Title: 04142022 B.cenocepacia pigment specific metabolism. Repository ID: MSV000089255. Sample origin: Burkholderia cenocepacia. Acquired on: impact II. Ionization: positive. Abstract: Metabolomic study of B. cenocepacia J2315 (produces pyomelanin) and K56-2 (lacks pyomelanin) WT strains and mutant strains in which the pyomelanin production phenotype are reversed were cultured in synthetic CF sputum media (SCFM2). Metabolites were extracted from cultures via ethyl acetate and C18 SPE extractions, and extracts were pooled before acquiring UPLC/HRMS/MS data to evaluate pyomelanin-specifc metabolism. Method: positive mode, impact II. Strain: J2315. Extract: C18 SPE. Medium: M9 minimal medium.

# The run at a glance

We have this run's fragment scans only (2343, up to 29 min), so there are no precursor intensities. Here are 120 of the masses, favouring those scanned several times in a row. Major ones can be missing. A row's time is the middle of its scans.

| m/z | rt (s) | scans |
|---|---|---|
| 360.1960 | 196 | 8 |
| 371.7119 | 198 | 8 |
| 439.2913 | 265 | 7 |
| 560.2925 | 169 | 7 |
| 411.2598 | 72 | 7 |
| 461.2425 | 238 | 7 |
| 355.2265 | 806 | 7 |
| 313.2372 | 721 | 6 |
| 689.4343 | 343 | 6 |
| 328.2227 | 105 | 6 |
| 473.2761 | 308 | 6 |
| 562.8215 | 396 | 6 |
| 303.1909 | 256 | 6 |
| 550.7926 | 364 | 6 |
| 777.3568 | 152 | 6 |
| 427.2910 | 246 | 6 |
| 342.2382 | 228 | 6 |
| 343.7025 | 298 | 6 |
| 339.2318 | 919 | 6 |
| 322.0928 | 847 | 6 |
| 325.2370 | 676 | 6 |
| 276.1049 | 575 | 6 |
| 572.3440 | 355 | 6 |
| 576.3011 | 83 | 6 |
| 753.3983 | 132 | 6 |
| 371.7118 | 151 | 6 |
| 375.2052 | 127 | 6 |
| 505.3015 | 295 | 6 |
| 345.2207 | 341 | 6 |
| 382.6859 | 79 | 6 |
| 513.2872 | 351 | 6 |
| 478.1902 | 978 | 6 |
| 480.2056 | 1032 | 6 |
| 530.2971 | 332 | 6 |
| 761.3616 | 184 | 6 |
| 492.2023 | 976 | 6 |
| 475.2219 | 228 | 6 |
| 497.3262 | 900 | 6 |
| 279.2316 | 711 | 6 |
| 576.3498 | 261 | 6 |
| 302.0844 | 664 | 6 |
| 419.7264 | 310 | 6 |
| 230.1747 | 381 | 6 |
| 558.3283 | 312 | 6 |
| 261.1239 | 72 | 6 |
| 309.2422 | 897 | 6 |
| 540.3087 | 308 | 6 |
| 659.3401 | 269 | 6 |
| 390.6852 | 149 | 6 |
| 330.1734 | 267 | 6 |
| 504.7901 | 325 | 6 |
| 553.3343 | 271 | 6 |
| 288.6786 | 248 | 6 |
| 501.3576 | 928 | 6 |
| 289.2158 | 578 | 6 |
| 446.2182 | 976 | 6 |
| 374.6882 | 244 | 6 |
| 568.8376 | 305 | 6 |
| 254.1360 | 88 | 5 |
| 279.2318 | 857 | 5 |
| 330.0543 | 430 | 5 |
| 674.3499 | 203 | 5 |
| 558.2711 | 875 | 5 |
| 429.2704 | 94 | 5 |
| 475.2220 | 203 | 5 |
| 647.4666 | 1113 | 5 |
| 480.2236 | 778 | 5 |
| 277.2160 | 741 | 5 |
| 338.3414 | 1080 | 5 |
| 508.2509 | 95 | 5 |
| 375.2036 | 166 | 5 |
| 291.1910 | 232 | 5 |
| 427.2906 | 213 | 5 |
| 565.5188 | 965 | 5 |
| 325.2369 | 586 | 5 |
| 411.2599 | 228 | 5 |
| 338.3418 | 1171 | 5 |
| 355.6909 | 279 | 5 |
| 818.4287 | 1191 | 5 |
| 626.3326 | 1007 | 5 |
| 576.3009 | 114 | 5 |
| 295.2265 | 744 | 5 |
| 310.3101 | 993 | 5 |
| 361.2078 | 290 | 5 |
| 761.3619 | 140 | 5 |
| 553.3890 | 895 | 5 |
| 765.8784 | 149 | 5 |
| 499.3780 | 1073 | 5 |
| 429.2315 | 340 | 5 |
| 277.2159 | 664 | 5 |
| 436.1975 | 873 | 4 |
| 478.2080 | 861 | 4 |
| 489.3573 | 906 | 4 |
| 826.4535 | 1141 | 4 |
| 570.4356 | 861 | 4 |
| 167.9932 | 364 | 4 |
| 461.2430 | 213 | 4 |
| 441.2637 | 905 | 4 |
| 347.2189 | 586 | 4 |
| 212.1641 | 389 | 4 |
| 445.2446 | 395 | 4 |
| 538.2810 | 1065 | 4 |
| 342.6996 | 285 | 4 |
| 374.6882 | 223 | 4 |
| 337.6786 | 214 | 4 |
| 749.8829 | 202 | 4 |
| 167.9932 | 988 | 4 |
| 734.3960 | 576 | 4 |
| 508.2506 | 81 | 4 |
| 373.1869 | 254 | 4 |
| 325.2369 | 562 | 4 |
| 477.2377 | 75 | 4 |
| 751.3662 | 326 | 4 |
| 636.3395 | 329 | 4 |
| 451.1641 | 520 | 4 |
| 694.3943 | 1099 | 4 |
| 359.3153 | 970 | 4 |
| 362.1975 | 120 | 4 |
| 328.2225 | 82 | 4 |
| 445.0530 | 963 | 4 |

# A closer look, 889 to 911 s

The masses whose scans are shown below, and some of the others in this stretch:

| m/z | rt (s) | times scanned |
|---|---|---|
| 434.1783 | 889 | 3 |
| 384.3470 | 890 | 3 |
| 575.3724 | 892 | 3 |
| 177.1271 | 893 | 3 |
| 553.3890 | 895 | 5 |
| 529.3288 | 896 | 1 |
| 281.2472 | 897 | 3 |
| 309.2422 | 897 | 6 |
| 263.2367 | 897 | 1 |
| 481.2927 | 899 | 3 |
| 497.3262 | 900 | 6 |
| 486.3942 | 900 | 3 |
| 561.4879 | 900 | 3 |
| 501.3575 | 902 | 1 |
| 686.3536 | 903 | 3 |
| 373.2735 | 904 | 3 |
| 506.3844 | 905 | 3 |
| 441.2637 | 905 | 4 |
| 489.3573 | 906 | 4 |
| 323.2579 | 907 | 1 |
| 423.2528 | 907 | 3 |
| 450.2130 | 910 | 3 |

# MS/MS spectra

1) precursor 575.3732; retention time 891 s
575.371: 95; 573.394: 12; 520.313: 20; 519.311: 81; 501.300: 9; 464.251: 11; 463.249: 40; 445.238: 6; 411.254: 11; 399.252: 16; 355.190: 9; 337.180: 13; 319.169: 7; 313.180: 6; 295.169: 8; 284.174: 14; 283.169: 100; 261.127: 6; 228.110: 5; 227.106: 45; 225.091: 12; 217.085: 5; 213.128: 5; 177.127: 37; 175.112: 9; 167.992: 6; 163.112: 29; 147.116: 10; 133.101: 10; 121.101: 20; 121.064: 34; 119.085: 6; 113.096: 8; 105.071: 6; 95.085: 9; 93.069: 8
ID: Mass differences fit C4H8 to 519.311. Small ions: 163.112 C11H15O+, 147.116 C11H15+, 133.101 C10H13+, 121.101 C9H13+, 113.096 C7H13O+, 95.085 C7H11+, 93.069 C7H9+. Candidate ion formulas, none certain: C37H51O5+, score 0.49.

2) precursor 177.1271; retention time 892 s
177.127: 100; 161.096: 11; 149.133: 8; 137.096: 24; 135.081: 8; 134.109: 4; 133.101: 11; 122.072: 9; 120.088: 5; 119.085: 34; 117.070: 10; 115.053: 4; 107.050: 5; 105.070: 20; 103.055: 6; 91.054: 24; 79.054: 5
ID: Ion formula C12H17O+; adduct and structure open. (p = 0.98).
Fragment ions: m/z 79.054 C6H7+ (loss of C6H10O); m/z 91.054 C7H7+ (loss of C5H10O); m/z 103.055 C8H7+ (loss of C4H10O); m/z 105.070 C8H9+ (loss of C4H8O); m/z 107.050 C7H7O+ (loss of C5H10); m/z 115.053 C9H7+; m/z 117.070 C9H9+ (loss of C3H8O); m/z 119.085 C9H11+ (loss of C3H6O); m/z 122.072 C8H10O+•; m/z 133.101 C10H13+ (loss of C2H4O); m/z 134.109 C10H14+•; m/z 135.081 C9H11O+ (loss of C3H6); m/z 137.096 C9H13O+ (loss of C3H4); m/z 149.133 C11H17+ (loss of CO); m/z 161.096 C11H13O+ (loss of CH4); m/z 177.127 precursor

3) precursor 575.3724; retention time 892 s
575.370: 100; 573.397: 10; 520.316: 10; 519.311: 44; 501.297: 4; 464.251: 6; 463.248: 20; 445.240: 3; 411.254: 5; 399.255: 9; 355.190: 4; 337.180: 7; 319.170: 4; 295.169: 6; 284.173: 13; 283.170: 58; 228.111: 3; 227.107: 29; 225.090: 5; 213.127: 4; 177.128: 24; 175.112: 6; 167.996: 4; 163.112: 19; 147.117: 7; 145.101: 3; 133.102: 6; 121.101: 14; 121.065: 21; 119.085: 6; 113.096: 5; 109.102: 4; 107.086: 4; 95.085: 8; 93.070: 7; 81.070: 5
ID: Tentative composition C35H52NaO5+. This ion alone may not settle the call.

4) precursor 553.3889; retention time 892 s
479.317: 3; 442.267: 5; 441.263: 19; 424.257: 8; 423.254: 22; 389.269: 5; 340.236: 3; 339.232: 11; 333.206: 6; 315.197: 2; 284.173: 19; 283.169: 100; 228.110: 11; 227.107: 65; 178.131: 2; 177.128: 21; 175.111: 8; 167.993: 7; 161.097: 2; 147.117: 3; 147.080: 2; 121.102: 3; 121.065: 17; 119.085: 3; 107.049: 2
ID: Likely formula C35H52O5 ([M+H]+, ion C35H53O5+). (p = 0.76).
Fragment ions: m/z 121.065 C8H9O+; m/z 175.111 C12H15O+; m/z 177.128 C12H17O+; m/z 227.107 C15H15O2+; m/z 283.169 C19H23O2+; m/z 333.206 C20H29O4+; m/z 339.232 C23H31O2+; m/z 389.269 C24H37O4+; m/z 441.263 C27H37O5+

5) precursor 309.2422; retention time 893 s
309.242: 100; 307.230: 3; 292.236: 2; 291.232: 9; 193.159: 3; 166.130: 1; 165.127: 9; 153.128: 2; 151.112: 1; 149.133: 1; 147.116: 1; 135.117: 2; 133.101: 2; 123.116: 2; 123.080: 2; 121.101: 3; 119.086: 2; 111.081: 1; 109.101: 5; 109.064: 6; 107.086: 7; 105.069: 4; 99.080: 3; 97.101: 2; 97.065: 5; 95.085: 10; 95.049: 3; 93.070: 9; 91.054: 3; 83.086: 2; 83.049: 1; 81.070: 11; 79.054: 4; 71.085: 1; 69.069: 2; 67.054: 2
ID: [M+H]+ of C19H32O3; a weak lead is 7-(5-hexyl-3,4-dimethylfuran-2-yl)heptanoic acid, CCCCCCc1oc(CCCCCCC(=O)O)c(C)c1C or something close to it. (p = 0.50).
Fragment ions: m/z 67.054 C5H7+; m/z 69.069 C5H9+; m/z 71.085 C5H11+; m/z 79.054 C6H7+; m/z 81.070 C6H9+; m/z 83.049 C5H7O+; m/z 83.086 C6H11+; m/z 91.054 C7H7+; m/z 93.070 C7H9+; m/z 95.049 C6H7O+; m/z 95.085 C7H11+; m/z 97.065 C6H9O+; m/z 97.101 C7H13+; m/z 99.080 C6H11O+; m/z 105.069 C8H9+; m/z 107.086 C8H11+; m/z 109.064 C7H9O+; m/z 109.101 C8H13+; m/z 111.081 C7H11O+; m/z 119.086 C9H11+; m/z 121.101 C9H13+; m/z 123.080 C8H11O+; m/z 123.116 C9H15+; m/z 133.101 C10H13+; m/z 135.117 C10H15+; m/z 147.116 C11H15+; m/z 151.112 C10H15O+; m/z 153.128 C10H17O+; m/z 165.127 C11H17O+; m/z 193.159 C13H21O+; m/z 291.232 C19H31O2+ (loss of H2O); m/z 309.242 precursor

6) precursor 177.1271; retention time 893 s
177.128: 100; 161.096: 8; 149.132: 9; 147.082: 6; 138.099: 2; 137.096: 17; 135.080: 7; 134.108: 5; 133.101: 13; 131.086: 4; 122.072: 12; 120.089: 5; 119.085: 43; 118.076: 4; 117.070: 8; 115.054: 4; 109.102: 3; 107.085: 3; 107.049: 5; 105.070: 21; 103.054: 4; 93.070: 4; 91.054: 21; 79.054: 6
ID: Ion formula C12H17O+; adduct and structure open. (p = 1.00).
Fragment ions: m/z 79.054 C6H7+ (loss of C6H10O); m/z 91.054 C7H7+ (loss of C5H10O); m/z 93.070 C7H9+ (loss of C5H8O); m/z 103.054 C8H7+ (loss of C4H10O); m/z 105.070 C8H9+ (loss of C4H8O); m/z 107.049 C7H7O+ (loss of C5H10); m/z 107.085 C8H11+ (loss of C4H6O); m/z 109.102 C8H13+ (loss of C4H4O); m/z 115.054 C9H7+; m/z 117.070 C9H9+ (loss of C3H8O); m/z 119.085 C9H11+ (loss of C3H6O); m/z 122.072 C8H10O+•; m/z 131.086 C10H11+ (loss of C2H6O); m/z 133.101 C10H13+ (loss of C2H4O); m/z 134.108 C10H14+•; m/z 135.080 C9H11O+ (loss of C3H6); m/z 137.096 C9H13O+ (loss of C3H4); m/z 149.132 C11H17+ (loss of CO); m/z 161.096 C11H13O+ (loss of CH4); m/z 177.128 precursor

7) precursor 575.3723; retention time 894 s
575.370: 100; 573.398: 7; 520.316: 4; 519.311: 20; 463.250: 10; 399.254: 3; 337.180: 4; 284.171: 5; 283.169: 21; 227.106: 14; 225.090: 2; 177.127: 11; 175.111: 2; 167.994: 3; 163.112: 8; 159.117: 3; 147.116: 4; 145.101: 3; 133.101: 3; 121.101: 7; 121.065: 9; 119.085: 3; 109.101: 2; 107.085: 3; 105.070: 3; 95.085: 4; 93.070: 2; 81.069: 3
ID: Elutes with scan 4, and together they fit one molecule, C35H52O5, as [M+H]+ there and [M+Na]+ here. That would make the ion C35H52NaO5+.
Fragment ions: m/z 81.069 C6H9+; m/z 93.070 C7H9+; m/z 95.085 C7H11+; m/z 105.070 C8H9+; m/z 107.085 C8H11+; m/z 109.101 C8H13+; m/z 119.085 C9H11+; m/z 121.065 C8H9O+; m/z 121.101 C9H13+; m/z 133.101 C10H13+; m/z 145.101 C11H13+; m/z 147.116 C11H15+; m/z 159.117 C12H15+; m/z 163.112 C11H15O+; m/z 175.111 C12H15O+; m/z 177.127 C12H17O+; m/z 225.090 C15H13O2+; m/z 227.106 C15H15O2+; m/z 283.169 C19H23O2+; m/z 337.180 C22H25O3+; m/z 399.254 C25H35O4+; m/z 575.370 precursor

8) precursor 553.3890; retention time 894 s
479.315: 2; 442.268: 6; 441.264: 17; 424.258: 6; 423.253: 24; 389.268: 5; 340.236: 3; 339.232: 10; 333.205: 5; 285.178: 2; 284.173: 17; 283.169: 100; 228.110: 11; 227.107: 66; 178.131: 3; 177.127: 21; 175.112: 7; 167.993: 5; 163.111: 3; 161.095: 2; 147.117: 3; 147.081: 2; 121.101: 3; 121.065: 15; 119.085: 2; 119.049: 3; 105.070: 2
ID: Likely formula C35H52O5 ([M+H]+, ion C35H53O5+). (p = 0.76).
Fragment ions: m/z 121.065 C8H9O+; m/z 177.127 C12H17O+; m/z 227.107 C15H15O2+; m/z 283.169 C19H23O2+; m/z 333.205 C20H29O4+; m/z 339.232 C23H31O2+; m/z 389.268 C24H37O4+; m/z 423.253 C27H35O4+; m/z 441.264 C27H37O5+

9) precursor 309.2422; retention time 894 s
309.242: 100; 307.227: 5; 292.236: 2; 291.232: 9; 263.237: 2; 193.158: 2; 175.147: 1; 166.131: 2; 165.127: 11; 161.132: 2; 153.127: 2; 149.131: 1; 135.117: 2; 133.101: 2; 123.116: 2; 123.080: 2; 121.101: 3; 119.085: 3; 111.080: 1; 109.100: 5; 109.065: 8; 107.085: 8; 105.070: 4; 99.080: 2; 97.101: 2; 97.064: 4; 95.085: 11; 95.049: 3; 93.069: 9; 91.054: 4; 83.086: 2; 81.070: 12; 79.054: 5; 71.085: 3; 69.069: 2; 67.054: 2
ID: [M+H]+ of C19H32O3; a weak lead is 7-(5-hexyl-3,4-dimethylfuran-2-yl)heptanoic acid, CCCCCCc1oc(CCCCCCC(=O)O)c(C)c1C or something close to it. (p = 0.50).
Fragment ions: m/z 67.054 C5H7+; m/z 69.069 C5H9+; m/z 71.085 C5H11+; m/z 79.054 C6H7+; m/z 81.070 C6H9+; m/z 83.086 C6H11+; m/z 91.054 C7H7+; m/z 93.069 C7H9+; m/z 95.049 C6H7O+; m/z 95.085 C7H11+; m/z 97.064 C6H9O+; m/z 97.101 C7H13+; m/z 99.080 C6H11O+; m/z 105.070 C8H9+; m/z 107.085 C8H11+; m/z 109.065 C7H9O+; m/z 109.100 C8H13+; m/z 111.080 C7H11O+; m/z 119.085 C9H11+; m/z 121.101 C9H13+; m/z 123.080 C8H11O+; m/z 123.116 C9H15+; m/z 133.101 C10H13+; m/z 135.117 C10H15+; m/z 149.131 C11H17+; m/z 153.127 C10H17O+; m/z 161.132 C12H17+; m/z 165.127 C11H17O+; m/z 175.147 C13H19+; m/z 193.158 C13H21O+; m/z 263.237 C18H31O+ (loss of CH2O2); m/z 291.232 C19H31O2+ (loss of H2O); m/z 309.242 precursor

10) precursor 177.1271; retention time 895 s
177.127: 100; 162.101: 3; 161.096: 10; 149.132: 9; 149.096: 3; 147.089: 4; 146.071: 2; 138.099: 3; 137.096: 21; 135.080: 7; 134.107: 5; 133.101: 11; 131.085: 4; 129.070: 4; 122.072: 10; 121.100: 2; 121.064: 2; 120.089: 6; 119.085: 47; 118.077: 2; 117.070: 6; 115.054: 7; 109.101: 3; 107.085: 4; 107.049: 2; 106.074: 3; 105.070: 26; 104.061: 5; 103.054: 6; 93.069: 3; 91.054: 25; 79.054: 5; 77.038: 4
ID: Ion formula C12H17O+; adduct and structure open. (p = 0.98).
Fragment ions: m/z 77.038 C6H5+; m/z 79.054 C6H7+ (loss of C6H10O); m/z 91.054 C7H7+ (loss of C5H10O); m/z 93.069 C7H9+ (loss of C5H8O); m/z 103.054 C8H7+ (loss of C4H10O); m/z 105.070 C8H9+ (loss of C4H8O); m/z 107.049 C7H7O+ (loss of C5H10); m/z 107.085 C8H11+ (loss of C4H6O); m/z 109.101 C8H13+ (loss of C4H4O); m/z 115.054 C9H7+; m/z 117.070 C9H9+ (loss of C3H8O); m/z 119.085 C9H11+ (loss of C3H6O); m/z 121.064 C8H9O+ (loss of C4H8); m/z 121.100 C9H13+ (loss of C3H4O); m/z 122.072 C8H10O+•; m/z 129.070 C10H9+; m/z 131.085 C10H11+ (loss of C2H6O); m/z 133.101 C10H13+ (loss of C2H4O); m/z 135.080 C9H11O+ (loss of C3H6); m/z 137.096 C9H13O+ (loss of C3H4); m/z 149.096 C10H13O+ (loss of C2H4); m/z 149.132 C11H17+ (loss of CO); m/z 161.096 C11H13O+ (loss of CH4); m/z 177.127 precursor

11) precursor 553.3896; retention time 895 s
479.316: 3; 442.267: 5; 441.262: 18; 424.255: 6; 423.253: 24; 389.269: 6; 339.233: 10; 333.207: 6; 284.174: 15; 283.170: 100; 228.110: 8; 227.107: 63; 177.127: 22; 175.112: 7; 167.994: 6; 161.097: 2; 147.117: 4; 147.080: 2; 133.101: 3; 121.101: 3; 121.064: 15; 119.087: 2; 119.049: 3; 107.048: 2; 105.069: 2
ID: Likely formula C35H52O5 ([M+H]+, ion C35H53O5+). (p = 0.76).
Fragment ions: m/z 121.064 C8H9O+; m/z 175.112 C12H15O+; m/z 177.127 C12H17O+; m/z 227.107 C15H15O2+; m/z 283.170 C19H23O2+; m/z 389.269 C24H37O4+; m/z 423.253 C27H35O4+; m/z 441.262 C27H37O5+

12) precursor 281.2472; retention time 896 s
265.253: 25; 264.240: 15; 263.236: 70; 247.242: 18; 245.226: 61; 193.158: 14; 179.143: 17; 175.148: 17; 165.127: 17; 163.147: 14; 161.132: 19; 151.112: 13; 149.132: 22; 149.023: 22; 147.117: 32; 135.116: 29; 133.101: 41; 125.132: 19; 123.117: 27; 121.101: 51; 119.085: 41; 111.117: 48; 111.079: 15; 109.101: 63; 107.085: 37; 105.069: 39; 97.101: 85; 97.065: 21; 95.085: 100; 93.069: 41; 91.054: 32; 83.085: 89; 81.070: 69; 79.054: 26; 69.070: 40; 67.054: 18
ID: Ion formula C18H33O2+; adduct and structure open. (p = 1.00). Class: Fatty Acyls.
Fragment ions: m/z 67.054 C5H7+; m/z 69.070 C5H9+; m/z 79.054 C6H7+; m/z 81.070 C6H9+; m/z 83.085 C6H11+; m/z 91.054 C7H7+; m/z 93.069 C7H9+; m/z 95.085 C7H11+; m/z 97.065 C6H9O+; m/z 97.101 C7H13+; m/z 105.069 C8H9+; m/z 107.085 C8H11+; m/z 109.101 C8H13+; m/z 111.079 C7H11O+; m/z 111.117 C8H15+; m/z 119.085 C9H11+; m/z 121.101 C9H13+; m/z 123.117 C9H15+; m/z 125.132 C9H17+; m/z 133.101 C10H13+; m/z 135.116 C10H15+; m/z 147.117 C11H15+; m/z 149.132 C11H17+; m/z 151.112 C10H15O+; m/z 163.147 C12H19+; m/z 165.127 C11H17O+; m/z 179.143 C12H19O+; m/z 193.158 C13H21O+ (loss of C5H12O); m/z 245.226 C18H29+ (loss of 2 H2O); m/z 263.236 C18H31O+ (loss of H2O)

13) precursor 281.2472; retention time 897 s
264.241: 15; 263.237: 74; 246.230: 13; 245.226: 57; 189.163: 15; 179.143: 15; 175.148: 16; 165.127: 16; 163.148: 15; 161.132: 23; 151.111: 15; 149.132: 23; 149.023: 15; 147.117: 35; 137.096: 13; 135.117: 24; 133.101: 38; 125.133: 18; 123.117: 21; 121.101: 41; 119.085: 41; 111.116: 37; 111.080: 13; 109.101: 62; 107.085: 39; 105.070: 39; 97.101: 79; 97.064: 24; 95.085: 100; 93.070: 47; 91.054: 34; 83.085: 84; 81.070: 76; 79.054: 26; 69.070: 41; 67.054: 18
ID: Ion formula C18H33O2+; adduct and structure open. (p = 1.00). Class: Fatty Acyls.
Fragment ions: m/z 67.054 C5H7+; m/z 69.070 C5H9+; m/z 79.054 C6H7+; m/z 81.070 C6H9+; m/z 83.085 C6H11+; m/z 91.054 C7H7+; m/z 93.070 C7H9+; m/z 95.085 C7H11+; m/z 97.064 C6H9O+; m/z 97.101 C7H13+; m/z 105.070 C8H9+; m/z 107.085 C8H11+; m/z 109.101 C8H13+; m/z 111.080 C7H11O+; m/z 111.116 C8H15+; m/z 119.085 C9H11+; m/z 121.101 C9H13+; m/z 123.117 C9H15+; m/z 125.133 C9H17+; m/z 133.101 C10H13+; m/z 135.117 C10H15+; m/z 137.096 C9H13O+; m/z 147.117 C11H15+; m/z 149.132 C11H17+; m/z 151.111 C10H15O+; m/z 163.148 C12H19+; m/z 165.127 C11H17O+; m/z 179.143 C12H19O+; m/z 245.226 C18H29+ (loss of 2 H2O); m/z 263.237 C18H31O+ (loss of H2O)

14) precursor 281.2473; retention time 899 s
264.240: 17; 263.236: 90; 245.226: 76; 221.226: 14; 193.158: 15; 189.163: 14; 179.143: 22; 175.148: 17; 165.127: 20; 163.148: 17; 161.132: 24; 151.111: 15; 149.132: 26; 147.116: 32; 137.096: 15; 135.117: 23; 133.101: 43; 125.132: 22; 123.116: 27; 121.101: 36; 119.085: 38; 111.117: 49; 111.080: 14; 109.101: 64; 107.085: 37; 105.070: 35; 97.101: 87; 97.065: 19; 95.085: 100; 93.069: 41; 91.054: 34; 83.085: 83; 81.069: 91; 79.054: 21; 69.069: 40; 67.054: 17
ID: Ion formula C18H33O2+; adduct and structure open. (p = 1.00). Class: Fatty Acyls.
Fragment ions: m/z 67.054 C5H7+; m/z 69.069 C5H9+; m/z 79.054 C6H7+; m/z 81.069 C6H9+; m/z 83.085 C6H11+; m/z 91.054 C7H7+; m/z 93.069 C7H9+; m/z 95.085 C7H11+; m/z 97.065 C6H9O+; m/z 97.101 C7H13+; m/z 105.070 C8H9+; m/z 107.085 C8H11+; m/z 109.101 C8H13+; m/z 111.080 C7H11O+; m/z 111.117 C8H15+; m/z 119.085 C9H11+; m/z 121.101 C9H13+; m/z 123.116 C9H15+; m/z 125.132 C9H17+; m/z 133.101 C10H13+; m/z 135.117 C10H15+; m/z 137.096 C9H13O+; m/z 147.116 C11H15+; m/z 149.132 C11H17+; m/z 151.111 C10H15O+; m/z 163.148 C12H19+; m/z 165.127 C11H17O+; m/z 179.143 C12H19O+; m/z 193.158 C13H21O+ (loss of C5H12O); m/z 221.226 C16H29+ (loss of C2H4O2); m/z 245.226 C18H29+ (loss of 2 H2O); m/z 263.236 C18H31O+ (loss of H2O)

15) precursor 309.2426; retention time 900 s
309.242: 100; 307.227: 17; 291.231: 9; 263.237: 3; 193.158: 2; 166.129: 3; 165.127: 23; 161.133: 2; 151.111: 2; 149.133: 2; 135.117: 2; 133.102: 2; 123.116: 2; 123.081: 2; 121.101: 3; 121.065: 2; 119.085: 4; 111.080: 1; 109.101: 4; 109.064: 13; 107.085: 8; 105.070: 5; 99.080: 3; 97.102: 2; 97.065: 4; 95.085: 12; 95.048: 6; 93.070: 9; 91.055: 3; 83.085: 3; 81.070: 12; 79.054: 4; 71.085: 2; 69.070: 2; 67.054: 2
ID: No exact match. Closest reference: FA 18:3;O ([M+H]+ 295.2268), shifted by +14.0157 (+CH2). (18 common, 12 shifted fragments) Ion C19H33O3+, neutral C19H32O3. Probably one more CH2 (methylated form or homolog); the site is not known. The formula is firmer than the structure.
Fragment ions: m/z 67.054 C5H7+; m/z 69.070 C5H9+; m/z 71.085 C5H11+; m/z 79.054 C6H7+; m/z 81.070 C6H9+; m/z 83.085 C6H11+; m/z 91.055 C7H7+; m/z 93.070 C7H9+; m/z 95.048 C6H7O+; m/z 95.085 C7H11+; m/z 97.065 C6H9O+; m/z 97.102 C7H13+; m/z 99.080 C6H11O+; m/z 105.070 C8H9+; m/z 107.085 C8H11+; m/z 109.064 C7H9O+; m/z 109.101 C8H13+; m/z 111.080 C7H11O+; m/z 119.085 C9H11+; m/z 121.101 C9H13+; m/z 123.081 C8H11O+; m/z 123.116 C9H15+; m/z 133.102 C10H13+; m/z 135.117 C10H15+; m/z 151.111 C10H15O+; m/z 161.133 C12H17+; m/z 165.127 C11H17O+; m/z 193.158 C13H21O+; m/z 291.231 C19H31O2+ (loss of H2O); m/z 309.242 precursor

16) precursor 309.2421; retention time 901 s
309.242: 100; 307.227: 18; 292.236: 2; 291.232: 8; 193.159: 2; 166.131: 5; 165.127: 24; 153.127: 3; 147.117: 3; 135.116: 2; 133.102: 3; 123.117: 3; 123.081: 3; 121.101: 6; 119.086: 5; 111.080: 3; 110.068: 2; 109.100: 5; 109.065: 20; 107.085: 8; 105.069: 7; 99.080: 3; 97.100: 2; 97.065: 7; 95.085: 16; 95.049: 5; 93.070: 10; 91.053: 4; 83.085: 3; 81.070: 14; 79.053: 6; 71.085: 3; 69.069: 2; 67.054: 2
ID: [M+H]+ of C19H32O3; a weak lead is 7-(5-hexyl-3,4-dimethylfuran-2-yl)heptanoic acid, CCCCCCc1oc(CCCCCCC(=O)O)c(C)c1C or something close to it. (p = 0.50).
Fragment ions: m/z 67.054 C5H7+; m/z 69.069 C5H9+; m/z 71.085 C5H11+; m/z 79.053 C6H7+; m/z 81.070 C6H9+; m/z 83.085 C6H11+; m/z 91.053 C7H7+; m/z 93.070 C7H9+; m/z 95.049 C6H7O+; m/z 95.085 C7H11+; m/z 97.065 C6H9O+; m/z 97.100 C7H13+; m/z 99.080 C6H11O+; m/z 105.069 C8H9+; m/z 107.085 C8H11+; m/z 109.065 C7H9O+; m/z 109.100 C8H13+; m/z 111.080 C7H11O+; m/z 119.086 C9H11+; m/z 121.101 C9H13+; m/z 123.081 C8H11O+; m/z 123.117 C9H15+; m/z 133.102 C10H13+; m/z 135.116 C10H15+; m/z 147.117 C11H15+; m/z 153.127 C10H17O+; m/z 165.127 C11H17O+; m/z 193.159 C13H21O+; m/z 309.242 precursor

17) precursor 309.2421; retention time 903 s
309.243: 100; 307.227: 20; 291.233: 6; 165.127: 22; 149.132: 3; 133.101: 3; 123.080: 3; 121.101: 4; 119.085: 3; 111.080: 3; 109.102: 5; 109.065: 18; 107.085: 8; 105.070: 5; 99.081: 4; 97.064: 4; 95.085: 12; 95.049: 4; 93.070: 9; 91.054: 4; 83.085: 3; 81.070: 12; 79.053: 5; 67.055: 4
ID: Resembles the [M+H]+ spectrum of FA 18:3;O (m/z 295.2268); the precursor differs by +CH2. 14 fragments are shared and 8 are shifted. So [M+H]+ of C19H32O3. Treat the relationship as a lead only.
Fragment ions: m/z 67.055 C5H7+; m/z 79.053 C6H7+; m/z 81.070 C6H9+; m/z 83.085 C6H11+; m/z 91.054 C7H7+; m/z 93.070 C7H9+; m/z 95.049 C6H7O+; m/z 95.085 C7H11+; m/z 97.064 C6H9O+; m/z 105.070 C8H9+; m/z 107.085 C8H11+; m/z 109.065 C7H9O+; m/z 109.102 C8H13+; m/z 111.080 C7H11O+; m/z 119.085 C9H11+; m/z 121.101 C9H13+; m/z 123.080 C8H11O+; m/z 133.101 C10H13+; m/z 149.132 C11H17+; m/z 165.127 C11H17O+; m/z 309.243 precursor

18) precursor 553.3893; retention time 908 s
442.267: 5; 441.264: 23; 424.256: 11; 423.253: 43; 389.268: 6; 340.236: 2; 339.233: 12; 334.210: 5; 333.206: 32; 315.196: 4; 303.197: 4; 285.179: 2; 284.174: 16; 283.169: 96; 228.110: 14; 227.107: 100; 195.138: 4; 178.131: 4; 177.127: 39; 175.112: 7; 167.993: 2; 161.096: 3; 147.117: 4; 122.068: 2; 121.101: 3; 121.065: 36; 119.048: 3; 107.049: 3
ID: Likely formula C35H52O5 ([M+H]+, ion C35H53O5+). (p = 0.75).
Fragment ions: m/z 121.065 C8H9O+; m/z 175.112 C12H15O+; m/z 177.127 C12H17O+; m/z 195.138 C12H19O2+; m/z 227.107 C15H15O2+; m/z 283.169 C19H23O2+; m/z 315.196 C20H27O3+; m/z 333.206 C20H29O4+; m/z 389.268 C24H37O4+; m/z 423.253 C27H35O4+; m/z 441.264 C27H37O5+

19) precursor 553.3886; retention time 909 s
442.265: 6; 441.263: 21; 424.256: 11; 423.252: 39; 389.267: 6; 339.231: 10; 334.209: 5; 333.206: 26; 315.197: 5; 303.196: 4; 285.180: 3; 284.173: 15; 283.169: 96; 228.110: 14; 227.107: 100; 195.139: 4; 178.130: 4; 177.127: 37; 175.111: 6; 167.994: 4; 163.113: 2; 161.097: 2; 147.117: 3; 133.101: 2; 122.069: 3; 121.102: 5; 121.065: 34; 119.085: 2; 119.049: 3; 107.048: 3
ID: Likely formula C35H52O5 ([M+H]+, ion C35H53O5+). (p = 0.76).
Fragment ions: m/z 121.065 C8H9O+; m/z 121.102 C9H13+; m/z 175.111 C12H15O+; m/z 177.127 C12H17O+; m/z 227.107 C15H15O2+; m/z 283.169 C19H23O2+; m/z 333.206 C20H29O4+; m/z 339.231 C23H31O2+; m/z 389.267 C24H37O4+; m/z 423.252 C27H35O4+; m/z 441.263 C27H37O5+

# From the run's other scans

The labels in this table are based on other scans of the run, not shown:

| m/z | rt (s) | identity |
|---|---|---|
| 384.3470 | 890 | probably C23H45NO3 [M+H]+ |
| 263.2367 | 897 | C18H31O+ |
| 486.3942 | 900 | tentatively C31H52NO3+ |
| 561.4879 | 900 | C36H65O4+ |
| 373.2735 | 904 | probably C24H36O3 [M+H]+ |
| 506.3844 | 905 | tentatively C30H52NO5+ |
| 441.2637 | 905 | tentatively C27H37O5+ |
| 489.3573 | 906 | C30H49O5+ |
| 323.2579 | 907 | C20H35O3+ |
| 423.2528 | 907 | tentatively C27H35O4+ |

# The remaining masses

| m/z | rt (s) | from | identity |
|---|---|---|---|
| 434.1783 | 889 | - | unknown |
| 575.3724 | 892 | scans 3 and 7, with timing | probably [M+Na]+ of the molecule that gives 553.3890 (C35H52O5) |
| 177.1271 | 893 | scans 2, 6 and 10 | C12H17O+ |
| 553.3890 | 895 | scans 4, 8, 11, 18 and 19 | probably C35H52O5 [M+H]+ |
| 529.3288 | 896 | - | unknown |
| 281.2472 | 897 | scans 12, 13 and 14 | C18H33O2+ |
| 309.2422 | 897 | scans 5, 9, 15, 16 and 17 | tentatively 7-(5-hexyl-3,4-dimethylfuran-2-yl)heptanoic acid or an isomer, C19H32O3 [M+H]+ |
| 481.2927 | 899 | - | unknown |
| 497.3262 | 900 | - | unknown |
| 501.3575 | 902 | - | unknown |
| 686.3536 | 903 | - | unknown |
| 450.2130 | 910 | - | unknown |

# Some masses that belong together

- At 895 s, 2 masses probably come from one molecule, C35H52O5: 553.3890 [M+H]+ and 575.3724 [M+Na]+.